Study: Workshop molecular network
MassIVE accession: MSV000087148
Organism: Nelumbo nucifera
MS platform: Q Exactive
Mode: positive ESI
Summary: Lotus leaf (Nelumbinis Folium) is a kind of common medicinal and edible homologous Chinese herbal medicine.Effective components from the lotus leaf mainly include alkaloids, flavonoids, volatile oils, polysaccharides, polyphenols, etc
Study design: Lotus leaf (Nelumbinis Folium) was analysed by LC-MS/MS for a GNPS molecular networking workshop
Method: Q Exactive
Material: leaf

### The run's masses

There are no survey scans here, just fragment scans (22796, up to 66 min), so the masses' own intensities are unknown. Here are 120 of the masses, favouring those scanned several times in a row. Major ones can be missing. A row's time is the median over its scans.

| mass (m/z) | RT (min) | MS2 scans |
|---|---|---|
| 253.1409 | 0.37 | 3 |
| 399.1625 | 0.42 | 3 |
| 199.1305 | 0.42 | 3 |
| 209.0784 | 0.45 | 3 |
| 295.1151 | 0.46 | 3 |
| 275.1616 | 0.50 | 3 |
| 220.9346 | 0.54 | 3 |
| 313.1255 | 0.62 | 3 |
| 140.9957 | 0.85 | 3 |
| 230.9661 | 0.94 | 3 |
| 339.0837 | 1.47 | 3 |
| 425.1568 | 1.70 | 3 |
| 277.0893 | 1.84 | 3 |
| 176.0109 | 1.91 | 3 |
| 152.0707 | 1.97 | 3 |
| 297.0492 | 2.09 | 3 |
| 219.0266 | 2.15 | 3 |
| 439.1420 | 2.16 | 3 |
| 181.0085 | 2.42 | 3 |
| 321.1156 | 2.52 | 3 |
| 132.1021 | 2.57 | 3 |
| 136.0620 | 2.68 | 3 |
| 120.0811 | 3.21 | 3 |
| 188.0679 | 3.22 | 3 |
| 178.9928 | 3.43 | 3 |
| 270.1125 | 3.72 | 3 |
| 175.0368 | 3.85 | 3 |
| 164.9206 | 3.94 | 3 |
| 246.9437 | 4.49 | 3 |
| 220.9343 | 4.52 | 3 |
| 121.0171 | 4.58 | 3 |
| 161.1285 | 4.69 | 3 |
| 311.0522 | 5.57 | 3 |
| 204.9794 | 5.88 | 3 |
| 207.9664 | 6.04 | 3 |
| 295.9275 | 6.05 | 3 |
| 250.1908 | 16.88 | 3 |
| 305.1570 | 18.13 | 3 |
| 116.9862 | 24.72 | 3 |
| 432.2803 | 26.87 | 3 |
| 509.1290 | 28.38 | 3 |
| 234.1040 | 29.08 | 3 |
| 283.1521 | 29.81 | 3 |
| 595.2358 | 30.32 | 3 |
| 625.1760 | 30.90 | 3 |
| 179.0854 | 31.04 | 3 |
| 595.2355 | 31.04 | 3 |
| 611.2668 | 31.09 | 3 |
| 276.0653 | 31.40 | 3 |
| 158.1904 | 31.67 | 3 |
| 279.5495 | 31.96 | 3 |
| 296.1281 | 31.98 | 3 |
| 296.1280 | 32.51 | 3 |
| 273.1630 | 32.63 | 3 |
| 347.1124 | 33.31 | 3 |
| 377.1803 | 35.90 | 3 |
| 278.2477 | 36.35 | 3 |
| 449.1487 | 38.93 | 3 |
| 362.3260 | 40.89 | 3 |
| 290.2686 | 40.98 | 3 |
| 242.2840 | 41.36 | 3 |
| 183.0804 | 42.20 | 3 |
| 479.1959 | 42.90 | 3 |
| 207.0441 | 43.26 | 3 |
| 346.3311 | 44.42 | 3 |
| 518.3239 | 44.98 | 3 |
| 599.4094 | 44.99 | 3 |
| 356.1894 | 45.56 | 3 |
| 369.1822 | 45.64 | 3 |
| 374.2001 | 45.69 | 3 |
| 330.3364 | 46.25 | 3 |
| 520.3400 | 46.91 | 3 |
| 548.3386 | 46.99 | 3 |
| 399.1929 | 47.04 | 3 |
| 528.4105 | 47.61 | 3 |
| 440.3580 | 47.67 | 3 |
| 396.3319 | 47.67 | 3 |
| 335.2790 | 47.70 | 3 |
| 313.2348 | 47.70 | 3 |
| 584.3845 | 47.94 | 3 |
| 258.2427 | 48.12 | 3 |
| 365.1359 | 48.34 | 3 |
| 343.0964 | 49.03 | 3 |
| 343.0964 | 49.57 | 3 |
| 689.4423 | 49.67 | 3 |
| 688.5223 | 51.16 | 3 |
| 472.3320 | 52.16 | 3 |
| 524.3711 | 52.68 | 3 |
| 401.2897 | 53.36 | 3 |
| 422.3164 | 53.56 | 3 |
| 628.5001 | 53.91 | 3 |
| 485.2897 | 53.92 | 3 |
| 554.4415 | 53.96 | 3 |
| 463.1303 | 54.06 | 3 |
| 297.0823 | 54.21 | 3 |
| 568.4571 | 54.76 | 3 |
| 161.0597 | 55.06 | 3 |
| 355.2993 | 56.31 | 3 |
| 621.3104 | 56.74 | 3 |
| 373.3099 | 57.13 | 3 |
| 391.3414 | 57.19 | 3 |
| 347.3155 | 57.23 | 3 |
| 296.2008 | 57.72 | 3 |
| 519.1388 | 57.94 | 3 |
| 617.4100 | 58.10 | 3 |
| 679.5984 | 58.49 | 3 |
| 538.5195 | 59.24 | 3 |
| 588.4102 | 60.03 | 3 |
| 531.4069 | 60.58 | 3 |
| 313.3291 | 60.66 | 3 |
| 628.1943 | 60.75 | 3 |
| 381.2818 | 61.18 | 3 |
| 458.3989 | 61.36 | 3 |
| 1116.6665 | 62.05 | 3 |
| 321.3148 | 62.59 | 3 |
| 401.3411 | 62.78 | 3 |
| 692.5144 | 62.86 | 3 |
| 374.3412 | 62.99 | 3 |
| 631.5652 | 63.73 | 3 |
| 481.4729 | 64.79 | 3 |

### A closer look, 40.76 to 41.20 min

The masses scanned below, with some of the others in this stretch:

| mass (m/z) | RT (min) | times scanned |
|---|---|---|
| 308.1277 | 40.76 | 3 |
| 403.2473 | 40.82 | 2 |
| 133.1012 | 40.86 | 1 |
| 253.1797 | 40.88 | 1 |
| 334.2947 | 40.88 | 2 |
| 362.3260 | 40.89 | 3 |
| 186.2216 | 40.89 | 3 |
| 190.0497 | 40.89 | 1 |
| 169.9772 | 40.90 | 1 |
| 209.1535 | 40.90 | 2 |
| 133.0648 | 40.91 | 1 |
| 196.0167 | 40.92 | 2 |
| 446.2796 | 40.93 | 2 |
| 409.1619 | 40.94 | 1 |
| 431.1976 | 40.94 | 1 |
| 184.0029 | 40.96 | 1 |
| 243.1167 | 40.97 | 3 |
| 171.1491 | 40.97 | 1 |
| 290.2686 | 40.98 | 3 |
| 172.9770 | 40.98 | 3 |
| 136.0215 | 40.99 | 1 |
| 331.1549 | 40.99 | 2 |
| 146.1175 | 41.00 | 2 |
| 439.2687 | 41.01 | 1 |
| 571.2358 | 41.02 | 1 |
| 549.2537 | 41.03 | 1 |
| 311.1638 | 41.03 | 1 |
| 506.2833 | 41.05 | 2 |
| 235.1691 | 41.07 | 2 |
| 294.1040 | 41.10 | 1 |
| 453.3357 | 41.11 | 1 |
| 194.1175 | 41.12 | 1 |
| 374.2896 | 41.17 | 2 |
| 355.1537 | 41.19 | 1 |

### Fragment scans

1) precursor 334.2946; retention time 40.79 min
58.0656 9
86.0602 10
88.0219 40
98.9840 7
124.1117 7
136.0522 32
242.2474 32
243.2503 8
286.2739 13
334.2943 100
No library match. No confident formula. Fragments with one fitting formula: 124.1117 C8H14N+, 86.0602 C4H8NO+, 58.0656 C3H8N+.

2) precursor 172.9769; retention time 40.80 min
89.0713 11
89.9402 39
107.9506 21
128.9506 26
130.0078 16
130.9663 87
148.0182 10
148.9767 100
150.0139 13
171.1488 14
Likely inorganic or metal-containing ion.

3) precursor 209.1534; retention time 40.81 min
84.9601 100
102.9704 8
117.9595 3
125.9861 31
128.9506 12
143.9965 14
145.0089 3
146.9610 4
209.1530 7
Ion formula probably C13H21O2+. This spectrum alone may not be enough to confirm it. Some main peaks are unassigned, so the spectrum may be mixed.

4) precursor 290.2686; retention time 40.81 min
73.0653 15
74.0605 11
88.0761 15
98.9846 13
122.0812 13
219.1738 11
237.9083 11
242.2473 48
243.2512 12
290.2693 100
Ion formula probably C16H36NO3+.
Possible structures for C16H32O3 [M+NH4]+ (probability): 16-hydroxypalmitic acid, O=C(O)CCCCCCCCCCCCCCCO, p=14% | hydroxyhexadecanoate, CCCCCCCCCCCCCCC(O)C(=O)O, p=4% | something else, p=82%
Peak assignments: 73.0653 C4H9O+ | 74.0605 C3H8NO+ | 88.0761 C4H10NO+ | 122.0812 C4H12NO3+ | 242.2473 C15H32NO+ | 290.2693 C16H36NO3+ precursor

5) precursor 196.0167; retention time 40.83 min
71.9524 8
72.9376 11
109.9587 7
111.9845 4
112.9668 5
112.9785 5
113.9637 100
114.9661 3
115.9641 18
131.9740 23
Likely inorganic or metal-containing ion.

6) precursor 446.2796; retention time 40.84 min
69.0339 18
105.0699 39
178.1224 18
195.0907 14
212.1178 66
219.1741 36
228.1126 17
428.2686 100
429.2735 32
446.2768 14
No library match. No confident formula. Precursor loses H2O to 428.2686. Fragments with one fitting formula: 105.0699 C8H9+, 69.0339 C4H5O+.

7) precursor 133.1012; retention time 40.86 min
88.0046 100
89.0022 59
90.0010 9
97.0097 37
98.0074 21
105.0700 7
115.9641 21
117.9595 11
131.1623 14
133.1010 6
Ion formula probably C10H13+. Possibly formed in the source. Some main peaks are unassigned, so the spectrum may be mixed.

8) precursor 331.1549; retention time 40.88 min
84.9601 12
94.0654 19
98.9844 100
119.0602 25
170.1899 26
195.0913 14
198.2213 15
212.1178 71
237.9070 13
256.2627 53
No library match. No confident formula. Fragments with one fitting formula: 119.0602 C7H7N2+, 94.0654 C6H8N+.

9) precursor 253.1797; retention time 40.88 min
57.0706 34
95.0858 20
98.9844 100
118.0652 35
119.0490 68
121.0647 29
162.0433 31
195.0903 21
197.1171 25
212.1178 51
Ion formula probably C15H25O3+. Some main peaks are unassigned, so the spectrum may be mixed.

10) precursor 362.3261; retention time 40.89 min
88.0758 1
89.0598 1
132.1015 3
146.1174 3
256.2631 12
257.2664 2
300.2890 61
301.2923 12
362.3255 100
C20H44NO4+; most likely C20H43NO4 as [M+H]+. No structure assigned.

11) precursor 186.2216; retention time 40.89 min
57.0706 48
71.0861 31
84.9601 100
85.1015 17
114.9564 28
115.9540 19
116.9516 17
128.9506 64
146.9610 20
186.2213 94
Likely inorganic or metal-containing ion.

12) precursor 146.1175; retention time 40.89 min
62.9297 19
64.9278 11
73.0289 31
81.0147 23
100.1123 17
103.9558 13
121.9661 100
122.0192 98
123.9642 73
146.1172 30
Ion formula probably C7H16NO2+. Some main peaks are unassigned, so the spectrum may be mixed.

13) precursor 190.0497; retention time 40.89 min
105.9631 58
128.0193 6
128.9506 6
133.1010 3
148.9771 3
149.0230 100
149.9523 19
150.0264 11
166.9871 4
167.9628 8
Ion formula probably C10H8NO3+.
Peak assignments: 149.0230 C8H5O3+

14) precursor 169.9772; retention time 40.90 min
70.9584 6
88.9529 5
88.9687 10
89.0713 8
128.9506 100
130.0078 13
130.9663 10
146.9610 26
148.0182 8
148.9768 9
Likely inorganic or metal-containing ion.

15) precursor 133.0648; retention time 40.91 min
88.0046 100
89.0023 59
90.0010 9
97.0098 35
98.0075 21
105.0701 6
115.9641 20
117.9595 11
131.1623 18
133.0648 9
Ion formula probably C9H9O+. This spectrum alone may not be enough to confirm it. Some main peaks are unassigned, so the spectrum may be mixed.

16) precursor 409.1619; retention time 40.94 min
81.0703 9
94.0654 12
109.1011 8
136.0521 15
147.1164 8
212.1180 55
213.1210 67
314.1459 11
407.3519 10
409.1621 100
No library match. No confident formula. Fragments with one fitting formula: 109.1011 C8H13+, 94.0654 C6H8N+, 81.0703 C6H9+.

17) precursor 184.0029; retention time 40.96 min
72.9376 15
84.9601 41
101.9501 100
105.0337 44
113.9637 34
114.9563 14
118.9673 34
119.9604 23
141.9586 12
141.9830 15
Likely inorganic or metal-containing ion.

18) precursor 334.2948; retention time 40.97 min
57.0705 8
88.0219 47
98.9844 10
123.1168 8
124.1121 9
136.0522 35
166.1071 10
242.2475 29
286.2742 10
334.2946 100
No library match. No confident formula. Fragments with one fitting formula: 124.1121 C8H14N+, 123.1168 C9H15+.

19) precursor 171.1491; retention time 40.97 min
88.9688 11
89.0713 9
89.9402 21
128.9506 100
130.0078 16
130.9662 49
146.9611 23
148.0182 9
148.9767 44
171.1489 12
Ion formula probably C9H19N2O+. This spectrum alone may not be enough to confirm it. Some main peaks are unassigned, so the spectrum may be mixed.

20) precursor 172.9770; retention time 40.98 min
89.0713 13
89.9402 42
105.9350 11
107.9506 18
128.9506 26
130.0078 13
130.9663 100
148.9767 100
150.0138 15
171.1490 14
Likely inorganic or metal-containing ion.

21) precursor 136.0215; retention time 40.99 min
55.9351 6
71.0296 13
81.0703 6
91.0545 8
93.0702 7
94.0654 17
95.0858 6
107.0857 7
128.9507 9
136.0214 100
Ion formula probably C7H6NS+. This spectrum alone may not be enough to confirm it.

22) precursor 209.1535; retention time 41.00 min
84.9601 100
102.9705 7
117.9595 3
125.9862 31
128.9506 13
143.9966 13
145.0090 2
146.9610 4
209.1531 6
Ion formula probably C13H21O2+. This spectrum alone may not be enough to confirm it. Some main peaks are unassigned, so the spectrum may be mixed.

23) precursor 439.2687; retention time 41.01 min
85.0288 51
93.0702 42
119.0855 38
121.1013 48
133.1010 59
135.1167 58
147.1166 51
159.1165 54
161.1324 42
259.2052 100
Ion formula C24H39O7+; adduct and structure open.
Peak assignments: 85.0288 C4H5O2+ | 93.0702 C7H9+ | 119.0855 C9H11+ | 121.1013 C9H13+ | 133.1010 C10H13+ | 135.1167 C10H15+ | 147.1166 C11H15+ | 159.1165 C12H15+ | 161.1324 C12H17+ | 259.2052 C18H27O+

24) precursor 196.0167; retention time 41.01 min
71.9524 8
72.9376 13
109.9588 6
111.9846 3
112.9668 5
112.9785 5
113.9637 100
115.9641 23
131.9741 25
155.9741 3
Likely inorganic or metal-containing ion.

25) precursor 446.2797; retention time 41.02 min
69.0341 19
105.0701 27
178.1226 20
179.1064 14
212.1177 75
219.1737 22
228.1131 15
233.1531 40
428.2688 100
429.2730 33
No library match. No confident formula. Precursor loses H2O to 428.2688. Fragments with one fitting formula: 105.0701 C8H9+, 69.0341 C4H5O+.

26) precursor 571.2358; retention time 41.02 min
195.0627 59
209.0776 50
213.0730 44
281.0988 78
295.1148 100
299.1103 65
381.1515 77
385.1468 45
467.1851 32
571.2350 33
C25H40NaO13+; most likely C25H40O13 as [M+Na]+. No structure assigned.
Possible structures for C25H40O13 [M+Na]+ (probability): COC(=O)CC(C)OC(=O)CC(C)OC(=O)CC(C)OC(=O)CC(C)OC(=O)CC(C)OC(=O)CC(C)O (in silico), p=18% | CCC(O)C(=O)OC(CC)C(=O)OC(CC)C(=O)OC(CC)C(=O)OC(CC)C(=O)OC(CC)C(=O)OC, p=4% | something else, p=78%
Peak assignments: 195.0627 C8H12NaO4+ | 213.0730 C8H14NaO5+ | 295.1148 C13H20NaO6+ | 299.1103 C12H20NaO7+ | 381.1515 C17H26NaO8+ | 385.1468 C16H26NaO9+ | 571.2350 C25H40NaO13+ precursor

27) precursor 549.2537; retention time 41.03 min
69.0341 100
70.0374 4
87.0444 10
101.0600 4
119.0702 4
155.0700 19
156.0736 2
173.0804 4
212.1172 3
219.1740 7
Elutes with scan 26, and the two masses fit one molecule, C25H40O13, as [M+Na]+ there and [M+H]+ here. The ion is then C25H41O13+.
Peak assignments: 69.0341 C4H5O+ | 87.0444 C4H7O2+ | 101.0600 C5H9O2+ | 155.0700 C8H11O3+ | 173.0804 C8H13O4+ | 219.1740 C15H23O+

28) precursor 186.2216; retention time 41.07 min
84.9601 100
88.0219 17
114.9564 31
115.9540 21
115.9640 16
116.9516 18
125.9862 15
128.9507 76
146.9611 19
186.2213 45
Ion formula C12H28N+; adduct and structure open. Possibly formed in the source. Some main peaks are unassigned, so the spectrum may be mixed.

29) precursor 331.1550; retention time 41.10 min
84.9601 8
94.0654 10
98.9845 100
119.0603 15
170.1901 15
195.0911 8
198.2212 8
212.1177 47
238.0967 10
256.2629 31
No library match. No confident formula. Fragments with one fitting formula: 119.0603 C7H7N2+, 94.0654 C6H8N+.

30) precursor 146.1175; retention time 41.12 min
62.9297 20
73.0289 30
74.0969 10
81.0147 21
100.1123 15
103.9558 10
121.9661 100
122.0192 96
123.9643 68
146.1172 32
Ion formula probably C7H16NO2+. Some main peaks are unassigned, so the spectrum may be mixed.

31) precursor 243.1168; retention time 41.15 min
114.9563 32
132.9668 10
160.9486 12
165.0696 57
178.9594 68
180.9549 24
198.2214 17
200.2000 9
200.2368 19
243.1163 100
Ion formula probably C19H15+. This spectrum alone may not be enough to confirm it.

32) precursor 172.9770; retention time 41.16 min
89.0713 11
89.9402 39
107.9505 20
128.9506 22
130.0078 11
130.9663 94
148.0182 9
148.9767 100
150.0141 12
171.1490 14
Likely inorganic or metal-containing ion.

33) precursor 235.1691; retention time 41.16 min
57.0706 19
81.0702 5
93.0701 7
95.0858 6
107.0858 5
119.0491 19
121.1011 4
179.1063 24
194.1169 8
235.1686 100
C15H23O2+; most likely C15H22O2 as [M+H]+. No structure assigned.
Peak assignments: 57.0706 C4H9+ | 81.0702 C6H9+ | 93.0701 C7H9+ | 95.0858 C7H11+ | 107.0858 C8H11+ | 119.0491 C8H7O+ | 121.1011 C9H13+ | 179.1063 C11H15O2+ | 235.1686 C15H23O2+ precursor

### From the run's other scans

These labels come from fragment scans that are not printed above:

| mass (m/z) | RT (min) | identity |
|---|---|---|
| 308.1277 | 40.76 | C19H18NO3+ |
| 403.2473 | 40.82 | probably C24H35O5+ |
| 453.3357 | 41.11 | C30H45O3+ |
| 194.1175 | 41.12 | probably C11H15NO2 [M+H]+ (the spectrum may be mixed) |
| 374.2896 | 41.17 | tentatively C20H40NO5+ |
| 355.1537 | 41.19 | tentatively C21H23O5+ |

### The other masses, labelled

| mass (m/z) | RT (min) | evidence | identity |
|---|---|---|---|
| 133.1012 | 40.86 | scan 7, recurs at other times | tentatively C10H13+ (the spectrum may be mixed) (perhaps background, or a peak's tail) |
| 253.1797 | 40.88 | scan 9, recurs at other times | tentatively C15H25O3+ (the spectrum may be mixed) (perhaps background, or a peak's tail) |
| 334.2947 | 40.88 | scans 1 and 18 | unknown |
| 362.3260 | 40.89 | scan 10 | probably C20H43NO4 [M+H]+ |
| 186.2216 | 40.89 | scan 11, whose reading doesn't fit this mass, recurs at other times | unknown (perhaps background, or a peak's tail) |
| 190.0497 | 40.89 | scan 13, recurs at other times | tentatively C10H8NO3+ (perhaps background, or a peak's tail) |
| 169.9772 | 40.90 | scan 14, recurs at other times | probably an inorganic or metal-containing ion (perhaps background, or a peak's tail) |
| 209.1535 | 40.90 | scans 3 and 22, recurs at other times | tentatively C13H21O2+ (the spectrum may be mixed) (perhaps background, or a peak's tail) |
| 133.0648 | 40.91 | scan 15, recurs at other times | tentatively C9H9O+ (the spectrum may be mixed) (perhaps background, or a peak's tail) |
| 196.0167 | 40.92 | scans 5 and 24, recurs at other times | probably an inorganic or metal-containing ion (perhaps background, or a peak's tail) |
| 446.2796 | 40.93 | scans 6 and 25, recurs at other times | unknown (perhaps background, or a peak's tail) |
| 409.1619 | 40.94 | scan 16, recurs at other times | unknown (perhaps background, or a peak's tail) |
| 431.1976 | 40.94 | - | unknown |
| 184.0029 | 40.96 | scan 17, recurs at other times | probably an inorganic or metal-containing ion (perhaps background, or a peak's tail) |
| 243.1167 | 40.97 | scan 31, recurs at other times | tentatively C19H15+ (perhaps background, or a peak's tail) |
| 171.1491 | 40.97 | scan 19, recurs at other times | tentatively C9H19N2O+ (the spectrum may be mixed) (perhaps background, or a peak's tail) |
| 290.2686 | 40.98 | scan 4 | tentatively C16H36NO3+ |
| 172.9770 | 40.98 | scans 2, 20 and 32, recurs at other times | probably an inorganic or metal-containing ion (perhaps background, or a peak's tail) |
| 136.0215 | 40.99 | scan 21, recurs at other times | tentatively C7H6NS+ (perhaps background, or a peak's tail) |
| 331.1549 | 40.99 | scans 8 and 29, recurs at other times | unknown (perhaps background, or a peak's tail) |
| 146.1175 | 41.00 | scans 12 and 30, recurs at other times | tentatively C7H16NO2+ (the spectrum may be mixed) (perhaps background, or a peak's tail) |
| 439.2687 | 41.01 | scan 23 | C24H39O7+ |
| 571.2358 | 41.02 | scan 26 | probably C25H40O13 [M+Na]+ |
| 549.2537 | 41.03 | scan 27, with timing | probably [M+H]+ of the molecule that gives 571.2358 (C25H40O13) |
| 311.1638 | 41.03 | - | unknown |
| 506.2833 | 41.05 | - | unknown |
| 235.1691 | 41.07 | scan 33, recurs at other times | probably C15H22O2 [M+H]+ (perhaps background, or a peak's tail) |
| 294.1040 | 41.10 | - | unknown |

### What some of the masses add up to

- At 41.02 min, 2 masses probably come from one molecule, C25H40O13: 571.2358 [M+Na]+ and 549.2537 [M+H]+.